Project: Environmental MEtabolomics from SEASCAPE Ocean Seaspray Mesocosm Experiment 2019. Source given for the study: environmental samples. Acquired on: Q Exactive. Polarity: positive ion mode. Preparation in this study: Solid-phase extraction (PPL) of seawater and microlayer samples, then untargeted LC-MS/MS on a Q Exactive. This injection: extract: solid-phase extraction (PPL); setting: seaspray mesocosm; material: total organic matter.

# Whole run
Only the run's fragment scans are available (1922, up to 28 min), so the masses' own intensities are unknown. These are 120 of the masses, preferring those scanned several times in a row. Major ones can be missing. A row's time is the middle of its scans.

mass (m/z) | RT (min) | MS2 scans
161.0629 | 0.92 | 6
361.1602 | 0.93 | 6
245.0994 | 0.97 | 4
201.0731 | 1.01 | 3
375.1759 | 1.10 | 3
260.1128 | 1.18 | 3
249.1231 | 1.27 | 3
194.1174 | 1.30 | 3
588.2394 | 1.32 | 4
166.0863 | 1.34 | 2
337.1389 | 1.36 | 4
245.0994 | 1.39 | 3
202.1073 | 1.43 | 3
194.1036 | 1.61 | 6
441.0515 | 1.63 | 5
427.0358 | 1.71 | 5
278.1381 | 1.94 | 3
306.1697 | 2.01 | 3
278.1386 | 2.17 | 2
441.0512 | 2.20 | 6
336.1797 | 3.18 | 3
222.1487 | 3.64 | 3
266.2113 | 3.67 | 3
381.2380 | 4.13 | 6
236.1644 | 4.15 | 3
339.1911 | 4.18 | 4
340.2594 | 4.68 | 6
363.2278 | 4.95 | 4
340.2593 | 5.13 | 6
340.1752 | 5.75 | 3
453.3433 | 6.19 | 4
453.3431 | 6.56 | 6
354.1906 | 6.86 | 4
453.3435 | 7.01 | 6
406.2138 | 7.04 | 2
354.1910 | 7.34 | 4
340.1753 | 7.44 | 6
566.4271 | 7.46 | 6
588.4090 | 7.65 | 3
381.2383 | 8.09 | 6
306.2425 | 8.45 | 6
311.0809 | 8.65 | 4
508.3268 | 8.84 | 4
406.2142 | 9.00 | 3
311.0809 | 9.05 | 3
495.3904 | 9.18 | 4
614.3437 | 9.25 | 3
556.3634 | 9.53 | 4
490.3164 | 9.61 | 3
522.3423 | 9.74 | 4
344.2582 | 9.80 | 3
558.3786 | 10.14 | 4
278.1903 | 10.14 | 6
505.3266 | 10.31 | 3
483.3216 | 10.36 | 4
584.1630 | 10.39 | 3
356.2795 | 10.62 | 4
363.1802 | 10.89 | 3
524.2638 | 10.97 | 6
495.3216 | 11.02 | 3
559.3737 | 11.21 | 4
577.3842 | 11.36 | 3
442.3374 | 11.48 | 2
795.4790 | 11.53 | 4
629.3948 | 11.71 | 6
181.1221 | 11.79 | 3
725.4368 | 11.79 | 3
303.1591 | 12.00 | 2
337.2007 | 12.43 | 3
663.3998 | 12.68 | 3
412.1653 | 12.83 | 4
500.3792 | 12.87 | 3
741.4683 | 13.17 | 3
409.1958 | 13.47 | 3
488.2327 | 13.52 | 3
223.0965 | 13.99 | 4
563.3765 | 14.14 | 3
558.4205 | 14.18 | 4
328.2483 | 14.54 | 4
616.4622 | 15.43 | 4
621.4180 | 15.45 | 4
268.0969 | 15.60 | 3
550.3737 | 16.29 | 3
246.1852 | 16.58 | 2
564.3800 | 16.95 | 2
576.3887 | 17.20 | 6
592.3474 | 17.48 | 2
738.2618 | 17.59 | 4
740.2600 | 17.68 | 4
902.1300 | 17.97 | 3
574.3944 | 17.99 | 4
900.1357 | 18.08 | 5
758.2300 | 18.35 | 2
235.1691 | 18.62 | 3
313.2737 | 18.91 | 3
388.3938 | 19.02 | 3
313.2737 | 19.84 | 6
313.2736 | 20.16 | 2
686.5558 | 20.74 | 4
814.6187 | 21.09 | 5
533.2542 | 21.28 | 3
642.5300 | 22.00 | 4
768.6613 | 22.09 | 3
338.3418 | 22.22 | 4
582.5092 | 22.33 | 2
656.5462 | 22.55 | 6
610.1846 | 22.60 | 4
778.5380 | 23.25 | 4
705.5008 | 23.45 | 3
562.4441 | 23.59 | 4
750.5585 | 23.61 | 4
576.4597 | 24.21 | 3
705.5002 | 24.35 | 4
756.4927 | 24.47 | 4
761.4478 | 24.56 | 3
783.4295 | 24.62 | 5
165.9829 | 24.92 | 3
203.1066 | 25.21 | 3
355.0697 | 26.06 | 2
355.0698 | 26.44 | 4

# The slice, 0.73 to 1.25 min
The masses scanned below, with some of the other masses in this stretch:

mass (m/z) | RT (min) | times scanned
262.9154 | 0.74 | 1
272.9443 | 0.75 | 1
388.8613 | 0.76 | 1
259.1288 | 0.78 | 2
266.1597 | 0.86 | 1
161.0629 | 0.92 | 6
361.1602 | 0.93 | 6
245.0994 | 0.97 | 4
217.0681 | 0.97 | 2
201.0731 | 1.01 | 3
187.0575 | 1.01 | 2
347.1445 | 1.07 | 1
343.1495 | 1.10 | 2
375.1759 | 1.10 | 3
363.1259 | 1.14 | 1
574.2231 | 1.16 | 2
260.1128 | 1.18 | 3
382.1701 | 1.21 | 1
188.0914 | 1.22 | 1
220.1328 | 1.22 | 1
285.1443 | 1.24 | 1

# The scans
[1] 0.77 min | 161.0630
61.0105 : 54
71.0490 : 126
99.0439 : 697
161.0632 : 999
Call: Tentative composition C7H13O2S+. (p = 0.84).
Candidates for C7H13O2S [M]+, with the chance of each:
  [(E)-4-methoxy-4-oxobut-2-enyl]-dimethylsulfanium, COC(=O)C=CC[S+](C)C (0.10)
  C=C(C[S+](C)C)C(=O)OC (in silico) (0.05)
  CC(=O)C(=O)CC[S+](C)C (in silico) (0.04)
  something else (0.81)
Assigned peaks:
  61.0105 C2H5S+ (C5H8O2 lost)
  71.0490 C4H7O+ (C3H6OS lost)
  99.0439 C5H7O2+ (C2H6S lost)
  161.0632 C7H13O2S+ (precursor)

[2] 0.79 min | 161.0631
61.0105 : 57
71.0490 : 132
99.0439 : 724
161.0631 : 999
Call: Tentative composition C7H13O2S+. (p = 0.84).
Candidates for C7H13O2S [M]+, with the chance of each:
  [(E)-4-methoxy-4-oxobut-2-enyl]-dimethylsulfanium, COC(=O)C=CC[S+](C)C (0.10)
  C=C(C[S+](C)C)C(=O)OC (in silico) (0.05)
  CC(=O)C(=O)CC[S+](C)C (in silico) (0.04)
  something else (0.81)
Assigned peaks:
  61.0105 C2H5S+ (C5H8O2 lost)
  71.0490 C4H7O+ (C3H6OS lost)
  99.0439 C5H7O2+ (C2H6S lost)
  161.0631 C7H13O2S+ (precursor)

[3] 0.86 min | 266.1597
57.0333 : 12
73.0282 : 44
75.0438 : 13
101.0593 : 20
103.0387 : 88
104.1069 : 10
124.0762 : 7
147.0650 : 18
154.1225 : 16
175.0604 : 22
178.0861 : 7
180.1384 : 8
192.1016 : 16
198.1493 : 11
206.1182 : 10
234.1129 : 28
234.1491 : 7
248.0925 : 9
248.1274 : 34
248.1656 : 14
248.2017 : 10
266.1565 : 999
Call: Neutral losses: C6H10O5 to 104.1069. Small ions: 147.0650 C6H11O4+, 124.0762 C7H10NO+, 104.1069 C5H14NO+, 103.0387 C4H7O3+, 101.0593 C5H9O2+, 75.0438 C3H7O2+, 73.0282 C3H5O2+, 57.0333 C3H5O+.

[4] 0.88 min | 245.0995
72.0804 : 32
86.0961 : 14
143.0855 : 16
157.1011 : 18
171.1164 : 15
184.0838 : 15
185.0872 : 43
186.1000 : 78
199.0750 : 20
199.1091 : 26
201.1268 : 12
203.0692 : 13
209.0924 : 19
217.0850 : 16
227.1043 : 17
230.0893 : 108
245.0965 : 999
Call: Small ions: 171.1164 C13H15+, 157.1011 C12H13+, 143.0855 C11H11+, 86.0961 C5H12N+, 72.0804 C4H10N+.

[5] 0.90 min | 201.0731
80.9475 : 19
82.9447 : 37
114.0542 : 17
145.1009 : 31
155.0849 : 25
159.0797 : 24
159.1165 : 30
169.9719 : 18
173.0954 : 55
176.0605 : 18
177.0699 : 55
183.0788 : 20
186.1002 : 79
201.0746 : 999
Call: Tentative composition C7H14NaO5+. This spectrum alone may not be enough to confirm it.

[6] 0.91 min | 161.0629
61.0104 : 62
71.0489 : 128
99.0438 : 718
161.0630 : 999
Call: Tentative composition C7H13O2S+. (p = 0.84).
Candidates for C7H13O2S [M]+, with the chance of each:
  [(E)-4-methoxy-4-oxobut-2-enyl]-dimethylsulfanium, COC(=O)C=CC[S+](C)C (0.10)
  C=C(C[S+](C)C)C(=O)OC (in silico) (0.05)
  CC(=O)C(=O)CC[S+](C)C (in silico) (0.04)
  something else (0.81)
Assigned peaks:
  61.0104 C2H5S+ (C5H8O2 lost)
  71.0489 C4H7O+ (C3H6OS lost)
  99.0438 C5H7O2+ (C2H6S lost)
  161.0630 C7H13O2S+ (precursor)

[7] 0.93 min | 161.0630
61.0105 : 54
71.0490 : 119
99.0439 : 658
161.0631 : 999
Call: Tentative composition C7H13O2S+. (p = 0.84).
Candidates for C7H13O2S [M]+, with the chance of each:
  [(E)-4-methoxy-4-oxobut-2-enyl]-dimethylsulfanium, COC(=O)C=CC[S+](C)C (0.10)
  C=C(C[S+](C)C)C(=O)OC (in silico) (0.05)
  CC(=O)C(=O)CC[S+](C)C (in silico) (0.04)
  something else (0.81)
Assigned peaks:
  61.0105 C2H5S+ (C5H8O2 lost)
  71.0490 C4H7O+ (C3H6OS lost)
  99.0439 C5H7O2+ (C2H6S lost)
  161.0631 C7H13O2S+ (precursor)

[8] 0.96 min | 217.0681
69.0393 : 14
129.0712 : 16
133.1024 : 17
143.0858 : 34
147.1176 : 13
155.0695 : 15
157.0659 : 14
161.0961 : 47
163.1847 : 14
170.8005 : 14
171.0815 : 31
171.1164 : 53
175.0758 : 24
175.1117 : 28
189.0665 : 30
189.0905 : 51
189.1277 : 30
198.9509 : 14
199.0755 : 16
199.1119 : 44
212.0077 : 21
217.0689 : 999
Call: Small ions: 143.0858 C11H11+.

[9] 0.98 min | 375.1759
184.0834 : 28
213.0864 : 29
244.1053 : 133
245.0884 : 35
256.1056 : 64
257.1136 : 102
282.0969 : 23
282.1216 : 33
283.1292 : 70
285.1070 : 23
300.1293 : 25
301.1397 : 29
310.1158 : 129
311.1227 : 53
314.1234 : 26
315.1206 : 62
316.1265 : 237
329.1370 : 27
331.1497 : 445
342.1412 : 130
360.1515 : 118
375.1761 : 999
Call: Ion C16H27N2O8+, likely [M+H]+ of C16H26N2O8; structure open. (p = 0.89).
Assigned peaks:
  213.0864 C9H13N2O4+ (C7H14O4 lost)
  244.1053 C10H16N2O5+•
  256.1056 C11H16N2O5+•
  257.1136 C11H17N2O5+ (C5H10O3 lost)
  282.0969 C13H16NO6+
  283.1292 C13H19N2O5+ (C3H8O3 lost)
  285.1070 C12H17N2O6+ (C4H10O2 lost)
  301.1397 C13H21N2O6+ (C3H6O2 lost)
  310.1158 C14H18N2O6+•
  311.1227 C14H19N2O6+
  314.1234 C14H20NO7+ (C2H7NO lost)
  316.1265 C13H20N2O7+•
  331.1497 C14H23N2O7+ (C2H4O lost)
  342.1412 C15H22N2O7+•
  360.1515 C15H24N2O8+•
  375.1761 C16H27N2O8+ (precursor)

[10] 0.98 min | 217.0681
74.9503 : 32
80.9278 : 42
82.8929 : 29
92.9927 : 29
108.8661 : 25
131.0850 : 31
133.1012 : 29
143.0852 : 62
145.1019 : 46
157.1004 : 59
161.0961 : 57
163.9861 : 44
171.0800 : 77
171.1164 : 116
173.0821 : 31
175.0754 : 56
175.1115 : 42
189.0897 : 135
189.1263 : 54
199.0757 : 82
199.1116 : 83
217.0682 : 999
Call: Small ions: 143.0852 C11H11+, 131.0850 C10H11+.

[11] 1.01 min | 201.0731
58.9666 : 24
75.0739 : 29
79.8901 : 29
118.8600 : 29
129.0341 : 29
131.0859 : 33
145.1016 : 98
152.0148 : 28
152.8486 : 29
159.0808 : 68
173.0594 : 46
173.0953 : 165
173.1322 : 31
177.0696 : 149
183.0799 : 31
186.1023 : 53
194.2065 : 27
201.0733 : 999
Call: No confident match or formula.

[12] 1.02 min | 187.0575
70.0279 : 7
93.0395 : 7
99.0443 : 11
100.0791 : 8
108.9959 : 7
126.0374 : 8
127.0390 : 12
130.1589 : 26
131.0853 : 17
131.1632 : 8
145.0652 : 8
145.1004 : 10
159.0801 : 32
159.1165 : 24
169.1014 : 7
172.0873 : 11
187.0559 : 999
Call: Not annotated.

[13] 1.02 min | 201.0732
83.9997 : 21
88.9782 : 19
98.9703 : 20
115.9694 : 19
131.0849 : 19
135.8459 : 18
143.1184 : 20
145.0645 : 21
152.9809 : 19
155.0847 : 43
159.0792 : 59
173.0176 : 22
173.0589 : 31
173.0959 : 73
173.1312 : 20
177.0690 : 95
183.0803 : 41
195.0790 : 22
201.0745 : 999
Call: Not annotated.

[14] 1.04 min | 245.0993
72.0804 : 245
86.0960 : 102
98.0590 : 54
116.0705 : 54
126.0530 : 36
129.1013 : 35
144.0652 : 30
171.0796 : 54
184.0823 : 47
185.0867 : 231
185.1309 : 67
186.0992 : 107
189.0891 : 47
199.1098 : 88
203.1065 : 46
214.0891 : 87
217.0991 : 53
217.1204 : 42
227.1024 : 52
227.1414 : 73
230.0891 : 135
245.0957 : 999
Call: Small ions: 116.0705 C5H10NO2+, 86.0960 C5H12N+, 72.0804 C4H10N+. Often a marker: 86.0960 (leucine or isoleucine immonium); isomers are possible.

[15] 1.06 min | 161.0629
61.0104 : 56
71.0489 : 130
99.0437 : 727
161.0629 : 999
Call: Tentative composition C7H13O2S+. (p = 0.84).
Candidates for C7H13O2S [M]+, with the chance of each:
  [(E)-4-methoxy-4-oxobut-2-enyl]-dimethylsulfanium, COC(=O)C=CC[S+](C)C (0.10)
  C=C(C[S+](C)C)C(=O)OC (in silico) (0.05)
  CC(=O)C(=O)CC[S+](C)C (in silico) (0.04)
  something else (0.81)
Assigned peaks:
  61.0104 C2H5S+ (C5H8O2 lost)
  71.0489 C4H7O+ (C3H6OS lost)
  99.0437 C5H7O2+ (C2H6S lost)
  161.0629 C7H13O2S+ (precursor)

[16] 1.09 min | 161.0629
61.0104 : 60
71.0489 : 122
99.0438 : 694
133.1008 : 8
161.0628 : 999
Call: Tentative composition C7H13O2S+. (p = 0.84).
Candidates for C7H13O2S [M]+, with the chance of each:
  [(E)-4-methoxy-4-oxobut-2-enyl]-dimethylsulfanium, COC(=O)C=CC[S+](C)C (0.10)
  C=C(C[S+](C)C)C(=O)OC (in silico) (0.05)
  CC(=O)C(=O)CC[S+](C)C (in silico) (0.04)
  something else (0.81)
Assigned peaks:
  61.0104 C2H5S+ (C5H8O2 lost)
  71.0489 C4H7O+ (C3H6OS lost)
  99.0438 C5H7O2+ (C2H6S lost)
  161.0628 C7H13O2S+ (precursor)

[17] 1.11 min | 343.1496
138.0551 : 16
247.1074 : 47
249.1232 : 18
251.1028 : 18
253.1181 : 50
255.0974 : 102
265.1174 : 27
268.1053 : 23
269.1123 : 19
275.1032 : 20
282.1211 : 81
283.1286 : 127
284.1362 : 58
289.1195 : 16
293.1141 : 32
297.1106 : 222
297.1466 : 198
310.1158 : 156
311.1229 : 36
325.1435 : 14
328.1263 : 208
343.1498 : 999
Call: Ion C15H23N2O7+, likely [M+H]+ of C15H22N2O7; structure open. (p = 0.98). Likely class: Carboxylic acids and derivatives.
Assigned peaks:
  138.0551 C7H8NO2+
  247.1074 C13H15N2O3+
  249.1232 C13H17N2O3+ (C2H6O4 lost)
  251.1028 C12H15N2O4+ (C3H8O3 lost)
  253.1181 C12H17N2O4+ (C3H6O3 lost)
  255.0974 C11H15N2O5+ (C4H8O2 lost)
  265.1174 C13H17N2O4+ (C2H6O3 lost)
  268.1053 C12H16N2O5+•
  269.1123 C12H17N2O5+ (C3H6O2 lost)
  275.1032 C14H15N2O4+
  282.1211 C13H18N2O5+•
  283.1286 C13H19N2O5+ (C2H4O2 lost)
  284.1362 C13H20N2O5+•
  293.1141 C14H17N2O5+
  310.1158 C14H18N2O6+•
  311.1229 C14H19N2O6+ (CH4O lost)
  328.1263 C14H20N2O7+•
  343.1498 C15H23N2O7+ (precursor)

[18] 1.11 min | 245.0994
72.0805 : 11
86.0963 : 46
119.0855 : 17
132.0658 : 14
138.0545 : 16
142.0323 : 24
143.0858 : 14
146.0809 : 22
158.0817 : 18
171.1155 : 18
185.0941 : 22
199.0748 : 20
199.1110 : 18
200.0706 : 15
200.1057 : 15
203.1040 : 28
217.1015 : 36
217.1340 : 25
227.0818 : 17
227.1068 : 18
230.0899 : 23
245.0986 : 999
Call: Small ions: 143.0858 C11H11+, 138.0545 C7H8NO2+, 119.0855 C9H11+, 86.0963 C5H12N+, 72.0805 C4H10N+. Often a marker: 86.0963 (leucine or isoleucine immonium); isomers are possible.

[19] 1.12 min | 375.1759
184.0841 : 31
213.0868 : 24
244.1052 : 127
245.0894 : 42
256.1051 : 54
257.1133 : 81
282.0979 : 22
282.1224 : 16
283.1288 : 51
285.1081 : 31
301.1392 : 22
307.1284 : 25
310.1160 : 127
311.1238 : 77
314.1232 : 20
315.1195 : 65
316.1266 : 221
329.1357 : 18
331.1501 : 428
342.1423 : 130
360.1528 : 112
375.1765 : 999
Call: Ion C16H27N2O8+, likely [M+H]+ of C16H26N2O8; structure open. This scan alone may not settle the call. (p = 0.80).
Assigned peaks:
  213.0868 C9H13N2O4+ (C7H14O4 lost)
  244.1052 C10H16N2O5+•
  256.1051 C11H16N2O5+•
  257.1133 C11H17N2O5+ (C5H10O3 lost)
  282.0979 C13H16NO6+
  283.1288 C13H19N2O5+ (C3H8O3 lost)
  285.1081 C12H17N2O6+ (C4H10O2 lost)
  301.1392 C13H21N2O6+ (C3H6O2 lost)
  307.1284 C15H19N2O5+
  310.1160 C14H18N2O6+•
  311.1238 C14H19N2O6+
  314.1232 C14H20NO7+ (C2H7NO lost)
  315.1195 C13H19N2O7+ (C3H8O lost)
  316.1266 C13H20N2O7+•
  331.1501 C14H23N2O7+ (C2H4O lost)
  342.1423 C15H22N2O7+•
  360.1528 C15H24N2O8+•
  375.1765 C16H27N2O8+ (precursor)

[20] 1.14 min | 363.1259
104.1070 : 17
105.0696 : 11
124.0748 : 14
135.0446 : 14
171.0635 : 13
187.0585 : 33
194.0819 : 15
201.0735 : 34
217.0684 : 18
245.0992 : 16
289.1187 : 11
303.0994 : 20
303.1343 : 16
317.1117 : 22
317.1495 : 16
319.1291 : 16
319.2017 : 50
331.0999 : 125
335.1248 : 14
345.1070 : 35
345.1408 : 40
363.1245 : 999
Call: Tentative composition C13H24NaO10+.

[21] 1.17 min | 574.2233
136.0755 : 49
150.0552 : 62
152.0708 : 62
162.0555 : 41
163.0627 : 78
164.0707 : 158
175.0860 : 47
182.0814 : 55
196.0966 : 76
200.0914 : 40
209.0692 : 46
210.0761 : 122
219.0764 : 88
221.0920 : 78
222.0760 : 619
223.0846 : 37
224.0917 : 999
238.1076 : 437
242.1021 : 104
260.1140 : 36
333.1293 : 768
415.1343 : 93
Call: Small ions: 152.0708 C8H10NO2+. Formula candidates: C24H36N3O13+ 0.23.

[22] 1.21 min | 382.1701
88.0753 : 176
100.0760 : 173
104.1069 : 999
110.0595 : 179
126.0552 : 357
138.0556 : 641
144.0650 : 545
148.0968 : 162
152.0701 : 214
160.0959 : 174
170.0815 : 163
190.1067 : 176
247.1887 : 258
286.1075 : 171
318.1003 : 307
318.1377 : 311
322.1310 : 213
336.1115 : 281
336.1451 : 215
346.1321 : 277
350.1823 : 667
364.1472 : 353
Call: Ion C15H28NO10+, likely [M+H]+ of C15H27NO10; structure open. (p = 0.89). Likely class: Organooxygen compounds. This scan alone may not settle the call.
Assigned peaks:
  88.0753 C4H10NO+
  100.0760 C5H10NO+
  104.1069 C5H14NO+
  110.0595 C6H8NO+
  126.0552 C6H8NO2+
  138.0556 C7H8NO2+
  144.0650 C6H10NO3+
  148.0968 C6H14NO3+
  152.0701 C8H10NO2+
  160.0959 C7H14NO3+
  170.0815 C8H12NO3+
  190.1067 C8H16NO4+ (C7H12O6 lost)

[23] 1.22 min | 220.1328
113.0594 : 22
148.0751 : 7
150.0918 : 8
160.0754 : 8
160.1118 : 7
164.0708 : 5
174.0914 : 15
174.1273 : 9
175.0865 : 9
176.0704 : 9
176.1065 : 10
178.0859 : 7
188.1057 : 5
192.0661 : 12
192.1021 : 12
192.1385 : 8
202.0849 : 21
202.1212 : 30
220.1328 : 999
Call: Ion C13H18NO2+, likely [M+H]+ of C13H17NO2; structure open. (p = 0.74).
Candidates for C13H17NO2 [M+H]+, with the chance of each:
  Dihydrosecurinine, O=C1CC2=CCC3CC2(O1)C1CCCCN31 (0.17)
  something else (0.83)
Assigned peaks:
  113.0594 C6H9O2+ (C7H9N lost)
  148.0751 C9H10NO+ (C4H8O lost)
  150.0918 C9H12NO+ (C4H6O lost)
  160.0754 C10H10NO+ (C3H8O lost)
  160.1118 C11H14N+ (C2H4O2 lost)
  164.0708 C9H10NO2+ (C4H8 lost)
  174.0914 C11H12NO+ (C2H6O lost)
  174.1273 C12H16N+ (CH2O2 lost)
  176.0704 C10H10NO2+ (C3H8 lost)
  176.1065 C11H14NO+ (C2H4O lost)
  178.0859 C10H12NO2+ (C3H6 lost)
  192.1021 C11H14NO2+ (C2H4 lost)
  192.1385 C12H18NO+ (CO lost)
  220.1328 C13H18NO2+ (precursor)

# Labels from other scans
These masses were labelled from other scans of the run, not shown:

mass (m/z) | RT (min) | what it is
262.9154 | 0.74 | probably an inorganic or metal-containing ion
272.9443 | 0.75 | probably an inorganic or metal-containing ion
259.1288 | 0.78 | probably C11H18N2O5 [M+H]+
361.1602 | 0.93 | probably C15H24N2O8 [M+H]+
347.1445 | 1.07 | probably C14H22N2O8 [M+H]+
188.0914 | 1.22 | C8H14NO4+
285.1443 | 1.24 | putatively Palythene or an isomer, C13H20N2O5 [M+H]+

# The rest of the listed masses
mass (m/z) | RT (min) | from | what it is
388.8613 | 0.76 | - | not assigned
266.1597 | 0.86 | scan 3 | not assigned
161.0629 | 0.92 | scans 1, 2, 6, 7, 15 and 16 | tentatively C7H13O2S+
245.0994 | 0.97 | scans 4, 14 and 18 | not assigned
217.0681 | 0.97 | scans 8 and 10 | not assigned
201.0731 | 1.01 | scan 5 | tentatively C7H14NaO5+
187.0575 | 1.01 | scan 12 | not assigned
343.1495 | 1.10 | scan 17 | probably C15H22N2O7 [M+H]+
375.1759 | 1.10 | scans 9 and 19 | probably C16H26N2O8 [M+H]+
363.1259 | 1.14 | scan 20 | tentatively C13H24NaO10+
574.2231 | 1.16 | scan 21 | not assigned
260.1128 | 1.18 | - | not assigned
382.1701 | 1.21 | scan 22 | probably C15H27NO10 [M+H]+
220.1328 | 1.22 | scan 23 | probably C13H17NO2 [M+H]+